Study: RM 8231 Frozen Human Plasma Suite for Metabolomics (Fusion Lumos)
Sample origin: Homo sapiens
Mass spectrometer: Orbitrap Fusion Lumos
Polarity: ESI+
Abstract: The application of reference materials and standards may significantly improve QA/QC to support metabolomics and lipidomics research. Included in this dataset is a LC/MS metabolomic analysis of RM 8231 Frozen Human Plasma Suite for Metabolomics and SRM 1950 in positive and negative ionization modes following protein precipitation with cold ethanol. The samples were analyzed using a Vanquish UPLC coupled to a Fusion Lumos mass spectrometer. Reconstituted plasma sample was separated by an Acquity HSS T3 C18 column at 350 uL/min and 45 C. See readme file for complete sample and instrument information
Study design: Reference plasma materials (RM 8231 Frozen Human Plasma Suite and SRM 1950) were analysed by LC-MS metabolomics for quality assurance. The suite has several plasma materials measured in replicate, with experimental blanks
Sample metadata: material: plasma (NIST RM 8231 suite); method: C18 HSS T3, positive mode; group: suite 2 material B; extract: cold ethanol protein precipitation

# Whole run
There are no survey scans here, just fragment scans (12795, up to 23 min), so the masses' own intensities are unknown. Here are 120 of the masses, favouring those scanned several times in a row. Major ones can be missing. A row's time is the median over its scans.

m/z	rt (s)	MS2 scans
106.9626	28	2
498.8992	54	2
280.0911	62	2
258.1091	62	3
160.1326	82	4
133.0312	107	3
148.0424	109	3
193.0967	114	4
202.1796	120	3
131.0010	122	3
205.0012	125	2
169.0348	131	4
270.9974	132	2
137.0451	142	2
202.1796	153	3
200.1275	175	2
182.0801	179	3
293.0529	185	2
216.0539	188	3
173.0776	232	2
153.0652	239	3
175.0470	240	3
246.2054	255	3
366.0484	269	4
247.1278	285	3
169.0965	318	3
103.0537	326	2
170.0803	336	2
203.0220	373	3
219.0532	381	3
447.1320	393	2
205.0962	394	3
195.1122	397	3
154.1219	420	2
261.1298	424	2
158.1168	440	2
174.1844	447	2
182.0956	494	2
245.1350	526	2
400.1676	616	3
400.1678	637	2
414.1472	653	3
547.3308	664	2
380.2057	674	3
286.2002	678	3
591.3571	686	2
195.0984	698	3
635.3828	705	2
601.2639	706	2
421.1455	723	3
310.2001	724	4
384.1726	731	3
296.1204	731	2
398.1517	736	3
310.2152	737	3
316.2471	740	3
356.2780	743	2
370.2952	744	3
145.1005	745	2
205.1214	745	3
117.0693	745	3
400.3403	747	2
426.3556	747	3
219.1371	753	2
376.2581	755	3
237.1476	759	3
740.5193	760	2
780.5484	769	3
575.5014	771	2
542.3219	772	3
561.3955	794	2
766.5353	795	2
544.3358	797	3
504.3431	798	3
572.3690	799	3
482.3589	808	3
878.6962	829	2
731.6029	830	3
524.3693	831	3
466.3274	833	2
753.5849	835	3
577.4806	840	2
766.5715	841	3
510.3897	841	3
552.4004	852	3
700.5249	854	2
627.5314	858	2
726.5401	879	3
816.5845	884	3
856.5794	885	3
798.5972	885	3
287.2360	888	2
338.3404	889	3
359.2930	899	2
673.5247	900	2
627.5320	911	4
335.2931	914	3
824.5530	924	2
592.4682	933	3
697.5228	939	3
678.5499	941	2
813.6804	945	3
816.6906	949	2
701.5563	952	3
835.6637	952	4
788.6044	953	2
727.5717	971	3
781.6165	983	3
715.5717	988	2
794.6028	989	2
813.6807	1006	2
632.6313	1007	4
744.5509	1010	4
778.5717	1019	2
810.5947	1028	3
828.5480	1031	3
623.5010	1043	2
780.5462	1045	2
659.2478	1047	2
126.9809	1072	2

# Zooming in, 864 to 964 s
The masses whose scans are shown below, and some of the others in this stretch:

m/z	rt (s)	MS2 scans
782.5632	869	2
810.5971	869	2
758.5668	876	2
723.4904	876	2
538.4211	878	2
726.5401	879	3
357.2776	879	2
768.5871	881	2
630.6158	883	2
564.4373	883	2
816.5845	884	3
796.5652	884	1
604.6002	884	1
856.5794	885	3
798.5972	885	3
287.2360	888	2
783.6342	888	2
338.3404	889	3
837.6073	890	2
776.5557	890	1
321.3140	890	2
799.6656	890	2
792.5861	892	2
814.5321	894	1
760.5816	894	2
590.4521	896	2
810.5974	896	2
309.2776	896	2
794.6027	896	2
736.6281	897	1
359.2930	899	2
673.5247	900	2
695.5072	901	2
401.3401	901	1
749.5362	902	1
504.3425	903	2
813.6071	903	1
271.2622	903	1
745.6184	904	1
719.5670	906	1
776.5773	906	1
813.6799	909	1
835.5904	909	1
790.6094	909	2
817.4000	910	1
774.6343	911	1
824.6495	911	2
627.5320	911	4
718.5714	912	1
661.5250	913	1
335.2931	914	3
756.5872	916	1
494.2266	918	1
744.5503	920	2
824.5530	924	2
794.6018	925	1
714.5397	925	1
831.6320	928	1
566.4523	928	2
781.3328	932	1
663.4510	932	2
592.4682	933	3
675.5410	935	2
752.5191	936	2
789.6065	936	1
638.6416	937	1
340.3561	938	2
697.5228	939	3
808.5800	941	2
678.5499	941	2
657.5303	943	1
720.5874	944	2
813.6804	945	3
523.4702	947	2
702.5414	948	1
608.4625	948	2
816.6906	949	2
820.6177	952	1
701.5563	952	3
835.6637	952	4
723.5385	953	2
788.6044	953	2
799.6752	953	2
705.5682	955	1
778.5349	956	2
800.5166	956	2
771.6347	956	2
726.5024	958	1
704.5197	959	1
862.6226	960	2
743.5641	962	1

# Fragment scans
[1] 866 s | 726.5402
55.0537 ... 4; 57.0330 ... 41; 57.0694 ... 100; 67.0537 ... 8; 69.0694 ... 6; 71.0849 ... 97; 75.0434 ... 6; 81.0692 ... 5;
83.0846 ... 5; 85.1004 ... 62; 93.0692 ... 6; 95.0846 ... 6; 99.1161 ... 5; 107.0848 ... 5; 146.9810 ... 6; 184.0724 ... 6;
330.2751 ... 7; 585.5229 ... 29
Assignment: Tentative composition C41H77NO7P+. Class: Glycerophospholipids.
Peak formulas, by exact mass:
55.0537 = C4H7+
57.0330 = C3H5O+
57.0694 = C4H9+
67.0537 = C5H7+
69.0694 = C5H9+
71.0849 = C5H11+
75.0434 = C3H7O2+
81.0692 = C6H9+
83.0846 = C6H11+
85.1004 = C6H13+
93.0692 = C7H9+
95.0846 = C7H11+
99.1161 = C7H15+
107.0848 = C8H11+
184.0724 = C5H15NO4P+

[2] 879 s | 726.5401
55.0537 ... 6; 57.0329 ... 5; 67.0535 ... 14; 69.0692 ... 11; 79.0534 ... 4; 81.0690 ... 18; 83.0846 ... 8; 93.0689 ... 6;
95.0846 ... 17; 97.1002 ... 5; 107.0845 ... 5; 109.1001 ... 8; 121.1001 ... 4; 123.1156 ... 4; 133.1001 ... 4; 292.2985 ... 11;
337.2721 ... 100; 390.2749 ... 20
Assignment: C41H77NO7P+; most likely C41H76NO7P as [M+H]+. No structure assigned.
Peak formulas, by exact mass:
55.0537 = C4H7+
57.0329 = C3H5O+
67.0535 = C5H7+
69.0692 = C5H9+
79.0534 = C6H7+
81.0690 = C6H9+
83.0846 = C6H11+
93.0689 = C7H9+
95.0846 = C7H11+
97.1002 = C7H13+
107.0845 = C8H11+
109.1001 = C8H13+
121.1001 = C9H13+
123.1156 = C9H15+
292.2985 = C20H38N+
337.2721 = C21H37O3+

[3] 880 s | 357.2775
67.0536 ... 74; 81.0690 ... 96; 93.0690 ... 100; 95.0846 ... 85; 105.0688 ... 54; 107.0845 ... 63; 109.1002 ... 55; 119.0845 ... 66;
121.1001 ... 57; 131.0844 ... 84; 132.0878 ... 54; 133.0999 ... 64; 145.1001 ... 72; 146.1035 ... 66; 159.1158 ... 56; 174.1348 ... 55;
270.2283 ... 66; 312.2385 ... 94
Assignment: Ion formula C24H37O2+; adduct and structure open.
Peak formulas, by exact mass:
67.0536 = C5H7+
81.0690 = C6H9+
93.0690 = C7H9+
95.0846 = C7H11+
105.0688 = C8H9+
107.0845 = C8H11+
109.1002 = C8H13+
119.0845 = C9H11+
121.1001 = C9H13+
131.0844 = C10H11+
133.0999 = C10H13+
145.1001 = C11H13+
159.1158 = C12H15+

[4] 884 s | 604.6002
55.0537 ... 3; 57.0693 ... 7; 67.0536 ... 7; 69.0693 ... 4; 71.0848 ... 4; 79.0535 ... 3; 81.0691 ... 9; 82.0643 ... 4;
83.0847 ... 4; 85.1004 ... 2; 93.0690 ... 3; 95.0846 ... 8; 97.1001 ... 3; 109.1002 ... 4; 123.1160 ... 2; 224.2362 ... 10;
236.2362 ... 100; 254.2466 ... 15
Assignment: Ion formula C40H78NO2+; adduct and structure open. Class: Sphingolipids.
Peak formulas, by exact mass:
57.0693 = C4H9+
67.0536 = C5H7+
69.0693 = C5H9+
71.0848 = C5H11+
81.0691 = C6H9+
83.0847 = C6H11+
95.0846 = C7H11+
109.1002 = C8H13+
224.2362 = C15H30N+
236.2362 = C16H30N+
254.2466 = C16H32NO+

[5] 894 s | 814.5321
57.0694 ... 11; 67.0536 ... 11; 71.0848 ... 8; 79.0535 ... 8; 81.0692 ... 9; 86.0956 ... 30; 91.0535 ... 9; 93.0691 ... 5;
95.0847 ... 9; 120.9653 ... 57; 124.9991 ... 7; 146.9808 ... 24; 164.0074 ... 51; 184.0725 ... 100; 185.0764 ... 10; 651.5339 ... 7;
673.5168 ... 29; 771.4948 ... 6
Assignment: Ion formula C45H78NNaO8P+; adduct and structure open. Class: Glycerophospholipids.
Peak formulas, by exact mass:
57.0694 = C4H9+
67.0536 = C5H7+
71.0848 = C5H11+
79.0535 = C6H7+
81.0692 = C6H9+
86.0956 = C5H12N+
91.0535 = C7H7+
93.0691 = C7H9+
95.0847 = C7H11+
146.9808 = C2H5NaO4P+
164.0074 = C2H8NNaO4P+

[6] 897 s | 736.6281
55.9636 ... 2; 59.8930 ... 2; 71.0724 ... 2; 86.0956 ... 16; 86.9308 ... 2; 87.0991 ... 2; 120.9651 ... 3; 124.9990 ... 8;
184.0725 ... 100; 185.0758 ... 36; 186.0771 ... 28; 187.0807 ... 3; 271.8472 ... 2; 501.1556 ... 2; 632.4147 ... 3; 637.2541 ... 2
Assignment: By mass alone: 86.0956 C5H12N+. Ranked ion formulas (unconfirmed): C40H87N3O6P+ 0.08. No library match.

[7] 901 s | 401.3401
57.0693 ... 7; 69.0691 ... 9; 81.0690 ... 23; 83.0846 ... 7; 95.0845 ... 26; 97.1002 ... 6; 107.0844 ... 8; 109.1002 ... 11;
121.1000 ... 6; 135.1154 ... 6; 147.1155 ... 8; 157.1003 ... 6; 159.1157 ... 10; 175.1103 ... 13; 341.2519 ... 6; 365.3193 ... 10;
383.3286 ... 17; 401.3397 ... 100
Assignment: Precursor ion composition C27H45O2+; no structure assigned.
Peak formulas, by exact mass:
57.0693 = C4H9+
69.0691 = C5H9+
81.0690 = C6H9+
83.0846 = C6H11+
95.0845 = C7H11+
97.1002 = C7H13+
107.0844 = C8H11+
109.1002 = C8H13+
121.1000 = C9H13+
135.1154 = C10H15+
147.1155 = C11H15+
157.1003 = C12H13+
159.1157 = C12H15+
175.1103 = C12H15O+
383.3286 = C27H43O+ (loss of H2O)
401.3397 = C27H45O2+ precursor

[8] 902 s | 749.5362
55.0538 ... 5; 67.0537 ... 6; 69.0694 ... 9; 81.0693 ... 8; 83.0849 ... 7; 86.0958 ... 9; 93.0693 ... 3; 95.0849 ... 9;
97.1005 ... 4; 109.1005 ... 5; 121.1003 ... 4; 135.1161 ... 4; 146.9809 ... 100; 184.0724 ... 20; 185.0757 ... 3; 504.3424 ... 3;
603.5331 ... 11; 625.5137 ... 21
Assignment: By mass alone: 95.0849 C7H11+, 86.0958 C5H12N+, 83.0849 C6H11+, 81.0693 C6H9+, 69.0694 C5H9+, 67.0537 C5H7+. No formula scored well. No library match.

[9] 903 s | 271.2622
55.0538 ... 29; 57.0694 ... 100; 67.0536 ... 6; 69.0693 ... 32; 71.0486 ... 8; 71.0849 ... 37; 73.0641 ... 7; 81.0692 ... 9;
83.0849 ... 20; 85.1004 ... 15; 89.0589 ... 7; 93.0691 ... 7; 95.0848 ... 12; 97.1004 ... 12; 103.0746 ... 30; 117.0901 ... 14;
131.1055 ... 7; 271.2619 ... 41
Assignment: C17H35O2+; most likely C17H34O2 as [M+H]+. No structure assigned. Class: Fatty Acyls.
Candidates for C17H34O2 [M+H]+, with the chance of each:
Methyl hexadecanoate, CCCCCCCCCCCCCCCC(=O)OC 38%
other 62%
Peak formulas, by exact mass:
55.0538 = C4H7+
57.0694 = C4H9+
67.0536 = C5H7+
69.0693 = C5H9+
71.0486 = C4H7O+
71.0849 = C5H11+
73.0641 = C4H9O+
81.0692 = C6H9+
83.0849 = C6H11+
85.1004 = C6H13+
93.0691 = C7H9+
95.0848 = C7H11+
97.1004 = C7H13+
103.0746 = C5H11O2+
117.0901 = C6H13O2+
131.1055 = C7H15O2+
271.2619 = C17H35O2+ precursor

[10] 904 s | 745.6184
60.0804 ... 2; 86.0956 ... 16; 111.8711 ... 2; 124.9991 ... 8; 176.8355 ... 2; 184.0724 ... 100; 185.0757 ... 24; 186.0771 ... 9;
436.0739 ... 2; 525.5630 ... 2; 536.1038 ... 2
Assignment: Level 3: SM 37:1;O2 | C42H85N2O6P | [M+H]+. Only the total of carbons and double bonds is known.
Peak formulas, by exact mass:
86.0956 = C5H12N+
124.9991 = C2H6O4P+
184.0724 = C5H15NO4P+

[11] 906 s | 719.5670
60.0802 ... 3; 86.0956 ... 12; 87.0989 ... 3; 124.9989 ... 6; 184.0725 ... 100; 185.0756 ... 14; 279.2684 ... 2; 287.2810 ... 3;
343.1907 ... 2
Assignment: C39H80N2O7P+; most likely C39H79N2O7P as [M+H]+. No structure assigned.
Peak formulas, by exact mass:
86.0956 = C5H12N+
124.9989 = C2H6O4P+
184.0725 = C5H15NO4P+

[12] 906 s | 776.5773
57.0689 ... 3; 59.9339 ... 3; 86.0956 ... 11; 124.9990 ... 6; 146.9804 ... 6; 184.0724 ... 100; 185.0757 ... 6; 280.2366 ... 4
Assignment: C42H83NO9P+; most likely C42H82NO9P as [M+H]+. No structure assigned. Class: Glycerophospholipids.
Peak formulas, by exact mass:
86.0956 = C5H12N+
124.9990 = C2H6O4P+
184.0724 = C5H15NO4P+

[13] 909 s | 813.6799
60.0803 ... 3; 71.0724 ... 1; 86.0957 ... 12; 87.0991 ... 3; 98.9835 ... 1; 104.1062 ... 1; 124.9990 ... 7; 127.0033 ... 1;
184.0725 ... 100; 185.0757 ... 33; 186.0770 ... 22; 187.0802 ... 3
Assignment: Fragments are those of a sphingomyelin. Mass fits SM 42:2;O2, C47H93N2O6P, as [M+H]+.
Peak formulas, by exact mass:
86.0957 = C5H12N+
124.9990 = C2H6O4P+
184.0725 = C5H15NO4P+

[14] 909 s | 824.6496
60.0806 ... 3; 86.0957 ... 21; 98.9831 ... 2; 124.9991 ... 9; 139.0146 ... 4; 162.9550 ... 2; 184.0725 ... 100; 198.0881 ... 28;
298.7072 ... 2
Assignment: Lipid: PC O-40:4 (C48H90NO7P, [M+H]+).
Peak formulas, by exact mass:
86.0957 = C5H12N+
124.9991 = C2H6O4P+
139.0146 = C3H8O4P+
184.0725 = C5H15NO4P+
198.0881 = C6H17NO4P+

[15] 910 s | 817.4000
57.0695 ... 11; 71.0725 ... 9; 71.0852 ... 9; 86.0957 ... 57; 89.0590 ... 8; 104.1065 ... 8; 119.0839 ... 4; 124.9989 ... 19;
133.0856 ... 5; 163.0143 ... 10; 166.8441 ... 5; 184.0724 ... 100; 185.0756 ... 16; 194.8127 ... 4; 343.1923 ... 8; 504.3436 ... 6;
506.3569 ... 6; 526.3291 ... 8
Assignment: By mass alone: 104.1065 C5H14NO+, 89.0590 C4H9O2+, 86.0957 C5H12N+, 71.0852 C5H11+, 57.0695 C4H9+. No formula scored well. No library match.

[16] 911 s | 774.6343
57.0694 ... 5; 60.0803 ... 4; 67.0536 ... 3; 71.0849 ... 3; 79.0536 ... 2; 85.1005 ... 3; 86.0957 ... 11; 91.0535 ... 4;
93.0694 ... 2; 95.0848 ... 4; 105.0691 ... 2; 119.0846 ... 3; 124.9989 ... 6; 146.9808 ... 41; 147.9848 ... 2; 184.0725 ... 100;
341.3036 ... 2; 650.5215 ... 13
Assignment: C44H89NO7P+; most likely C44H88NO7P as [M+H]+. No structure assigned. Class: Glycerophospholipids.
Peak formulas, by exact mass:
57.0694 = C4H9+
86.0957 = C5H12N+
124.9989 = C2H6O4P+
184.0725 = C5H15NO4P+

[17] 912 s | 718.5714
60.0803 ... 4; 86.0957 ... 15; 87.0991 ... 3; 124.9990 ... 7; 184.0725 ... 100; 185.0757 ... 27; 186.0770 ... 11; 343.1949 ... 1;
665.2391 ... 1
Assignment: ether phosphatidylcholine; PC O-32:1; C40H80NO7P; [M+H]+.
Peak formulas, by exact mass:
86.0957 = C5H12N+
124.9990 = C2H6O4P+
184.0725 = C5H15NO4P+

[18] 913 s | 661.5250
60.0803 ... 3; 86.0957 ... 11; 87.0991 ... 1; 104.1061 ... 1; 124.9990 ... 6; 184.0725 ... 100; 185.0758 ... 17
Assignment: SM 31:1;O2, C36H73N2O6P, [M+H]+; sphingomyelin by its class-specific fragments. Sum composition; the individual chains are not resolved.
Peak formulas, by exact mass:
86.0957 = C5H12N+
124.9990 = C2H6O4P+
184.0725 = C5H15NO4P+

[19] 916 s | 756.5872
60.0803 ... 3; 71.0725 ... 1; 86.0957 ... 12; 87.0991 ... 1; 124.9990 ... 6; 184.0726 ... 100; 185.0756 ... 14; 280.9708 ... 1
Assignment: Ion formula C43H83NO7P+; adduct and structure open.
Peak formulas, by exact mass:
86.0957 = C5H12N+
124.9990 = C2H6O4P+
184.0726 = C5H15NO4P+

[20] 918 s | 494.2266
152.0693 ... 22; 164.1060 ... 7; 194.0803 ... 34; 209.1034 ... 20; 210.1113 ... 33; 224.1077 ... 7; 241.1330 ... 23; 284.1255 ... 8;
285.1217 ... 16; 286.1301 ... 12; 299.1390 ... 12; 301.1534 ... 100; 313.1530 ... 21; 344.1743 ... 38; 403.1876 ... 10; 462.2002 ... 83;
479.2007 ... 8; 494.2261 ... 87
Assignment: Ion formula C27H32N3O6+; adduct and structure open. Class: Tetrapyrroles and derivatives.
Peak formulas, by exact mass:
152.0693 = C8H10NO2+
164.1060 = C10H14NO+
194.0803 = C10H12NO3+
209.1034 = C11H15NO3+•
210.1113 = C11H16NO3+
284.1255 = C17H18NO3+
285.1217 = C16H17N2O3+
299.1390 = C20H17N3+•
301.1534 = C17H21N2O3+
313.1530 = C18H21N2O3+
403.1876 = C26H27O4+ (loss of CH5N3O2)
462.2002 = C26H28N3O5+ (loss of CH4O)
494.2261 = C27H32N3O6+ precursor

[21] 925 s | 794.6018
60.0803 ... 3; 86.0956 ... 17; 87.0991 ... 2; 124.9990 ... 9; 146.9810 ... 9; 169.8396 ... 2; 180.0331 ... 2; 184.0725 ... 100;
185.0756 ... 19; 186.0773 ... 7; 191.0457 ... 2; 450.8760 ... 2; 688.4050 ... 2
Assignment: C46H85NO7P+; most likely C46H84NO7P as [M+H]+. No structure assigned. Class: Glycerophospholipids.
Peak formulas, by exact mass:
86.0956 = C5H12N+
124.9990 = C2H6O4P+
184.0725 = C5H15NO4P+

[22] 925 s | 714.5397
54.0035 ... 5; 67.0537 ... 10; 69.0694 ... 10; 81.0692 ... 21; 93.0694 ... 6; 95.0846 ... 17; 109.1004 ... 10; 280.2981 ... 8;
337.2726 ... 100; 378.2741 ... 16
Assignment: Ion formula C40H77NO7P+; adduct and structure open. Class: Glycerophospholipids.
Peak formulas, by exact mass:
67.0537 = C5H7+
69.0694 = C5H9+
81.0692 = C6H9+
93.0694 = C7H9+
95.0846 = C7H11+
109.1004 = C8H13+
280.2981 = C19H38N+
378.2741 = C19H41NO4P+

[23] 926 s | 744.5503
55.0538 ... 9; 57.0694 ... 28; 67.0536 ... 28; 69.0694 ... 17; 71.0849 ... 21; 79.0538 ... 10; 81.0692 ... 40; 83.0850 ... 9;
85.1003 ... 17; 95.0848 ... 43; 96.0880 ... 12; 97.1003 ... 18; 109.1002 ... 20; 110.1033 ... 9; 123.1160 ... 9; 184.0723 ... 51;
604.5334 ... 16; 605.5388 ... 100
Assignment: Ion formula C41H79NO8P+; adduct and structure open. Class: Glycerophospholipids.
Peak formulas, by exact mass:
55.0538 = C4H7+
57.0694 = C4H9+
67.0536 = C5H7+
69.0694 = C5H9+
71.0849 = C5H11+
79.0538 = C6H7+
81.0692 = C6H9+
83.0850 = C6H11+
85.1003 = C6H13+
95.0848 = C7H11+
97.1003 = C7H13+
109.1002 = C8H13+
123.1160 = C9H15+
184.0723 = C5H15NO4P+

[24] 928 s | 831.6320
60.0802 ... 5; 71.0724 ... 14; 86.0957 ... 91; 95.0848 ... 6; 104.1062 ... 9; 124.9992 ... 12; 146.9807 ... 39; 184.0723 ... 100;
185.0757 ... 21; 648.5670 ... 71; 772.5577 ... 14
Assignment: Ion formula C47H89N2NaO6P+; adduct and structure open.
Peak formulas, by exact mass:
60.0802 = C3H10N+
86.0957 = C5H12N+
95.0848 = C7H11+
104.1062 = C5H14NO+
146.9807 = C2H5NaO4P+
648.5670 = C44H74NO2+
772.5577 = C44H80NNaO6P+ (loss of C3H9N)

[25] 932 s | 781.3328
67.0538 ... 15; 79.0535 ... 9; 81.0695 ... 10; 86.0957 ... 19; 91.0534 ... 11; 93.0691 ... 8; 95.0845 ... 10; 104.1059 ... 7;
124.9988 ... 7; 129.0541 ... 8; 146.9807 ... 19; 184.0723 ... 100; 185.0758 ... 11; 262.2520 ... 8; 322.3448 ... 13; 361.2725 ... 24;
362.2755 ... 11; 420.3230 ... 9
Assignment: By mass alone: 129.0541 C6H9O3+, 104.1059 C5H14NO+, 95.0845 C7H11+, 93.0691 C7H9+, 91.0534 C7H7+, 86.0957 C5H12N+, 81.0695 C6H9+, 79.0535 C6H7+, 67.0538 C5H7+. No formula scored well. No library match.

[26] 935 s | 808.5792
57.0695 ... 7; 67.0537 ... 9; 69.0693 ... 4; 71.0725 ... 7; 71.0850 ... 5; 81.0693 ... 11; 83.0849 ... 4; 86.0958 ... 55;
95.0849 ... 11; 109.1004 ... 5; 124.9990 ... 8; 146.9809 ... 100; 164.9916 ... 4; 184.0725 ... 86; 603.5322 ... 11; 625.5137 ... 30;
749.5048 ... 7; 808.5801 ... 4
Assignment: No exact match. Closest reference: PC 34:1 ([M+Na]+ 782.5670), shifted by +26.0157 (+C2H2). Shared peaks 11, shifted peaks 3. Ion C44H84NNaO8P+, neutral C44H84NO8P. The link is tentative.
Peak formulas, by exact mass:
71.0850 = C5H11+
81.0693 = C6H9+
83.0849 = C6H11+
86.0958 = C5H12N+
95.0849 = C7H11+
109.1004 = C8H13+
146.9809 = C2H5NaO4P+
749.5048 = C41H75NaO8P+ (loss of C3H9N)
808.5801 = C44H84NNaO8P+ precursor

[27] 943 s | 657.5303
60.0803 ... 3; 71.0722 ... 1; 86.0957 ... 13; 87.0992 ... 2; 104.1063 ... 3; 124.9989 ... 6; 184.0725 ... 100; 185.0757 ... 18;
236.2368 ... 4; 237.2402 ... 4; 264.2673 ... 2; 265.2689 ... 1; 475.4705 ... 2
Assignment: C37H74N2O5P+; most likely C37H75N2O6P as [M+H-H2O]+. No structure assigned. Class: Sphingolipids.
Peak formulas, by exact mass:
86.0957 = C5H12N+
124.9989 = C2H6O4P+
184.0725 = C5H15NO4P+

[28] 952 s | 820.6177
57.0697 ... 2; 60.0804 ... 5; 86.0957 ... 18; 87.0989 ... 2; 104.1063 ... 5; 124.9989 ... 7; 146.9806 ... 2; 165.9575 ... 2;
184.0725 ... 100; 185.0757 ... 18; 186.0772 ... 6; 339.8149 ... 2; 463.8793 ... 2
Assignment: C48H87NO7P+; most likely C48H86NO7P as [M+H]+. No structure assigned.
Peak formulas, by exact mass:
60.0804 = C3H10N+
86.0957 = C5H12N+
104.1063 = C5H14NO+
124.9989 = C2H6O4P+
184.0725 = C5H15NO4P+

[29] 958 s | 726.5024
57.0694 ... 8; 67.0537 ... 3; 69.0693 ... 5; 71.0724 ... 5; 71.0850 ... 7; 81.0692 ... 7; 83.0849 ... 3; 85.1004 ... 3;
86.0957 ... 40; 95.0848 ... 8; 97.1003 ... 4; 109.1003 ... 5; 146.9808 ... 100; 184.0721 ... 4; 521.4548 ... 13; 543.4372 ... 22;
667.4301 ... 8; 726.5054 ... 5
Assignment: Lipid PC 30:1 (C38H74NO8P, [M+Na]+); chains and positions are not fixed.
Peak formulas, by exact mass:
57.0694 = C4H9+
69.0693 = C5H9+
71.0850 = C5H11+
81.0692 = C6H9+
86.0957 = C5H12N+
95.0848 = C7H11+
109.1003 = C8H13+
146.9808 = C2H5NaO4P+
521.4548 = C36H59NO+•
543.4372 = C35H59O4+
726.5054 = C38H74NNaO8P+ precursor

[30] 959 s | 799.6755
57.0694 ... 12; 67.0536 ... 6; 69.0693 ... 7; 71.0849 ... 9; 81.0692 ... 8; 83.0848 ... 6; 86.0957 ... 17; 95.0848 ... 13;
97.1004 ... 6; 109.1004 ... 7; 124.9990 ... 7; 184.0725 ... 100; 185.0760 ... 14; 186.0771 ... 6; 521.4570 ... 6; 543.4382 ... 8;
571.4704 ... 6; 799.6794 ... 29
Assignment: By mass alone: 109.1004 C8H13+, 97.1004 C7H13+, 95.0848 C7H11+, 86.0957 C5H12N+, 83.0848 C6H11+, 81.0692 C6H9+, 71.0849 C5H11+, 69.0693 C5H9+, 67.0536 C5H7+, 57.0694 C4H9+. No formula scored well. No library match.

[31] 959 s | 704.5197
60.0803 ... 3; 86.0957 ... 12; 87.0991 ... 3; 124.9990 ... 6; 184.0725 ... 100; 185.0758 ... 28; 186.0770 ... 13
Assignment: Elutes with scan 29, and together they fit one molecule, C38H74NO8P, as [M+Na]+ there and [M+H]+ here. PC 30:1, C38H74NO8P, [M+H]+; phosphatidylcholine by its class-specific fragments.
Peak formulas, by exact mass:
86.0957 = C5H12N+
124.9990 = C2H6O4P+
184.0725 = C5H15NO4P+

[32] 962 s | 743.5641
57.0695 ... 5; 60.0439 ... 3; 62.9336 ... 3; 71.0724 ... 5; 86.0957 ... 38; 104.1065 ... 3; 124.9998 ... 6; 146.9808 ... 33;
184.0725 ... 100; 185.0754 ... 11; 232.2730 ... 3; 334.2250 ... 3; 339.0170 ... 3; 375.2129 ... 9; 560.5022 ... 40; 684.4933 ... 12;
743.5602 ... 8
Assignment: Ion formula C39H81N2NaO7P+; adduct and structure open.
Peak formulas, by exact mass:
57.0695 = C4H9+
86.0957 = C5H12N+
146.9808 = C2H5NaO4P+
743.5602 = C39H81N2NaO7P+ precursor

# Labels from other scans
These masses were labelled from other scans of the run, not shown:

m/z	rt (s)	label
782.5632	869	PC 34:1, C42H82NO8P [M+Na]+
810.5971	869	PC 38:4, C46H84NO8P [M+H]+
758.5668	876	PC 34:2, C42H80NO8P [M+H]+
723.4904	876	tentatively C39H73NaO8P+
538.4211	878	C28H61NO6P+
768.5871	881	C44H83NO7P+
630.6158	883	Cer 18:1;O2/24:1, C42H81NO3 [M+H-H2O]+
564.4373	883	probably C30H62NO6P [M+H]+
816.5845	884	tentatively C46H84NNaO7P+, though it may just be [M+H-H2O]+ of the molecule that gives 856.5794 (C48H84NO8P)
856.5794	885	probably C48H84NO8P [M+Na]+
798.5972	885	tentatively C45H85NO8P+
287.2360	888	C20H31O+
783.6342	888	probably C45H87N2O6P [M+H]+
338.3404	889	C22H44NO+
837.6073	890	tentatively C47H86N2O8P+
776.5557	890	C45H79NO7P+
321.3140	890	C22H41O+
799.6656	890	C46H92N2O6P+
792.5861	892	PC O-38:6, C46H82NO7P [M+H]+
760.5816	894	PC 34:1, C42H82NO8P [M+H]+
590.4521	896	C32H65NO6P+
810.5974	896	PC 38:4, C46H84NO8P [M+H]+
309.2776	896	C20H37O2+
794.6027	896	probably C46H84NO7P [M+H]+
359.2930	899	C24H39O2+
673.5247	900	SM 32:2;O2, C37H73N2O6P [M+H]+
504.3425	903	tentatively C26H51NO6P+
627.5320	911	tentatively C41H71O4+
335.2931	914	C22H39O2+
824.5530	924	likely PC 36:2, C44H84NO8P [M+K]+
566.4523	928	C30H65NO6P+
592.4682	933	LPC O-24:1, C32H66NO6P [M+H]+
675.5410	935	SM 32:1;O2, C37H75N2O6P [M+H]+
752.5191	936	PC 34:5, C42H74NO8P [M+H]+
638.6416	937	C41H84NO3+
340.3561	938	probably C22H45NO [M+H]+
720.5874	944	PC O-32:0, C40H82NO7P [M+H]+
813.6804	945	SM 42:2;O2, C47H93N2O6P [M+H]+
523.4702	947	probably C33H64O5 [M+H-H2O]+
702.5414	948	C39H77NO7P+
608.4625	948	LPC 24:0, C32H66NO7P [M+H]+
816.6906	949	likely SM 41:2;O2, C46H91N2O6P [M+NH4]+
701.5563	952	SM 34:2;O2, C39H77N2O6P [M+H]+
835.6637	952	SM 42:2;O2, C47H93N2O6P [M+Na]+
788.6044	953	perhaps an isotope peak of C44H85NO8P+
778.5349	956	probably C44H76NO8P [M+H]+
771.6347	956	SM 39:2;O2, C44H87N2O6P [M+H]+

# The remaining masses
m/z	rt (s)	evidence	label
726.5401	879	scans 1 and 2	probably C41H76NO7P [M+H]+
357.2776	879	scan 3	C24H37O2+
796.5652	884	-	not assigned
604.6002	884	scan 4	C40H78NO2+
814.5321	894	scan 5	C45H78NNaO8P+
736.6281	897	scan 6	not assigned
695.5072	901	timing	probably [M+Na]+ of the molecule that gives 673.5247 (SM 32:2;O2)
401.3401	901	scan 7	C27H45O2+
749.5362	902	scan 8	not assigned
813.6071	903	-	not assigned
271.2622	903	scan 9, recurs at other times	probably C17H34O2 [M+H]+ (perhaps background, or a peak's tail)
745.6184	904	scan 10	SM 37:1;O2, C42H85N2O6P [M+H]+
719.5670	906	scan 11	probably C39H79N2O7P [M+H]+
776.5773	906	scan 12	probably C42H82NO9P [M+H]+
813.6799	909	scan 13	SM 42:2;O2, C47H93N2O6P [M+H]+
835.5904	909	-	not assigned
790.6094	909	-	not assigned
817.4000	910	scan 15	not assigned
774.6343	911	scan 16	probably C44H88NO7P [M+H]+
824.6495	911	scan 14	PC O-40:4, C48H90NO7P [M+H]+
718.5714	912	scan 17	PC O-32:1, C40H80NO7P [M+H]+
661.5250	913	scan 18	SM 31:1;O2, C36H73N2O6P [M+H]+
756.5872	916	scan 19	C43H83NO7P+
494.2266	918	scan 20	C27H32N3O6+
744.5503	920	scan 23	C41H79NO8P+
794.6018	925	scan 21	probably C46H84NO7P [M+H]+
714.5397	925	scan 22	C40H77NO7P+
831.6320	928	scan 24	C47H89N2NaO6P+
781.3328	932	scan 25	not assigned
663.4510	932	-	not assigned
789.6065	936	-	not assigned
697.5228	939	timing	probably [M+Na]+ of the molecule that gives 675.5410 (SM 32:1;O2)
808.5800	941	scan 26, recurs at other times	probably C44H84NO8P [M+Na]+ (perhaps background, or a peak's tail)
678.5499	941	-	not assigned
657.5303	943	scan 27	probably C37H75N2O6P [M+H-H2O]+
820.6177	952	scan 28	probably C48H86NO7P [M+H]+
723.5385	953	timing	probably [M+Na]+ of the molecule that gives 701.5563 (SM 34:2;O2)
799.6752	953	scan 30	not assigned
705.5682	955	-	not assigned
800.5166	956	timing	probably [M+Na]+ of the molecule that gives 778.5349 (C44H76NO8P)
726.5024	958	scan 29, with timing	probably [M+Na]+ of the molecule that gives 704.5197 (PC 30:1)
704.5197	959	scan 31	PC 30:1, C38H74NO8P [M+H]+
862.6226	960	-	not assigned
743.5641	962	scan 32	C39H81N2NaO7P+

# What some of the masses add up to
- At 900 s, 2 masses probably come from one molecule, SM 32:2;O2 (C37H73N2O6P): 673.5247 [M+H]+ and 695.5072 [M+Na]+.
- At 935 s, 2 masses probably come from one molecule, SM 32:1;O2 (C37H75N2O6P): 675.5410 [M+H]+ and 697.5228 [M+Na]+.
- At 952 s, 2 masses probably come from one molecule, SM 34:2;O2 (C39H77N2O6P): 701.5563 [M+H]+ and 723.5385 [M+Na]+.
- At 956 s, 2 masses probably come from one molecule, C44H76NO8P: 778.5349 [M+H]+ and 800.5166 [M+Na]+.
- At 959 s, 2 masses probably come from one molecule, PC 30:1 (C38H74NO8P): 704.5197 [M+H]+ and 726.5024 [M+Na]+.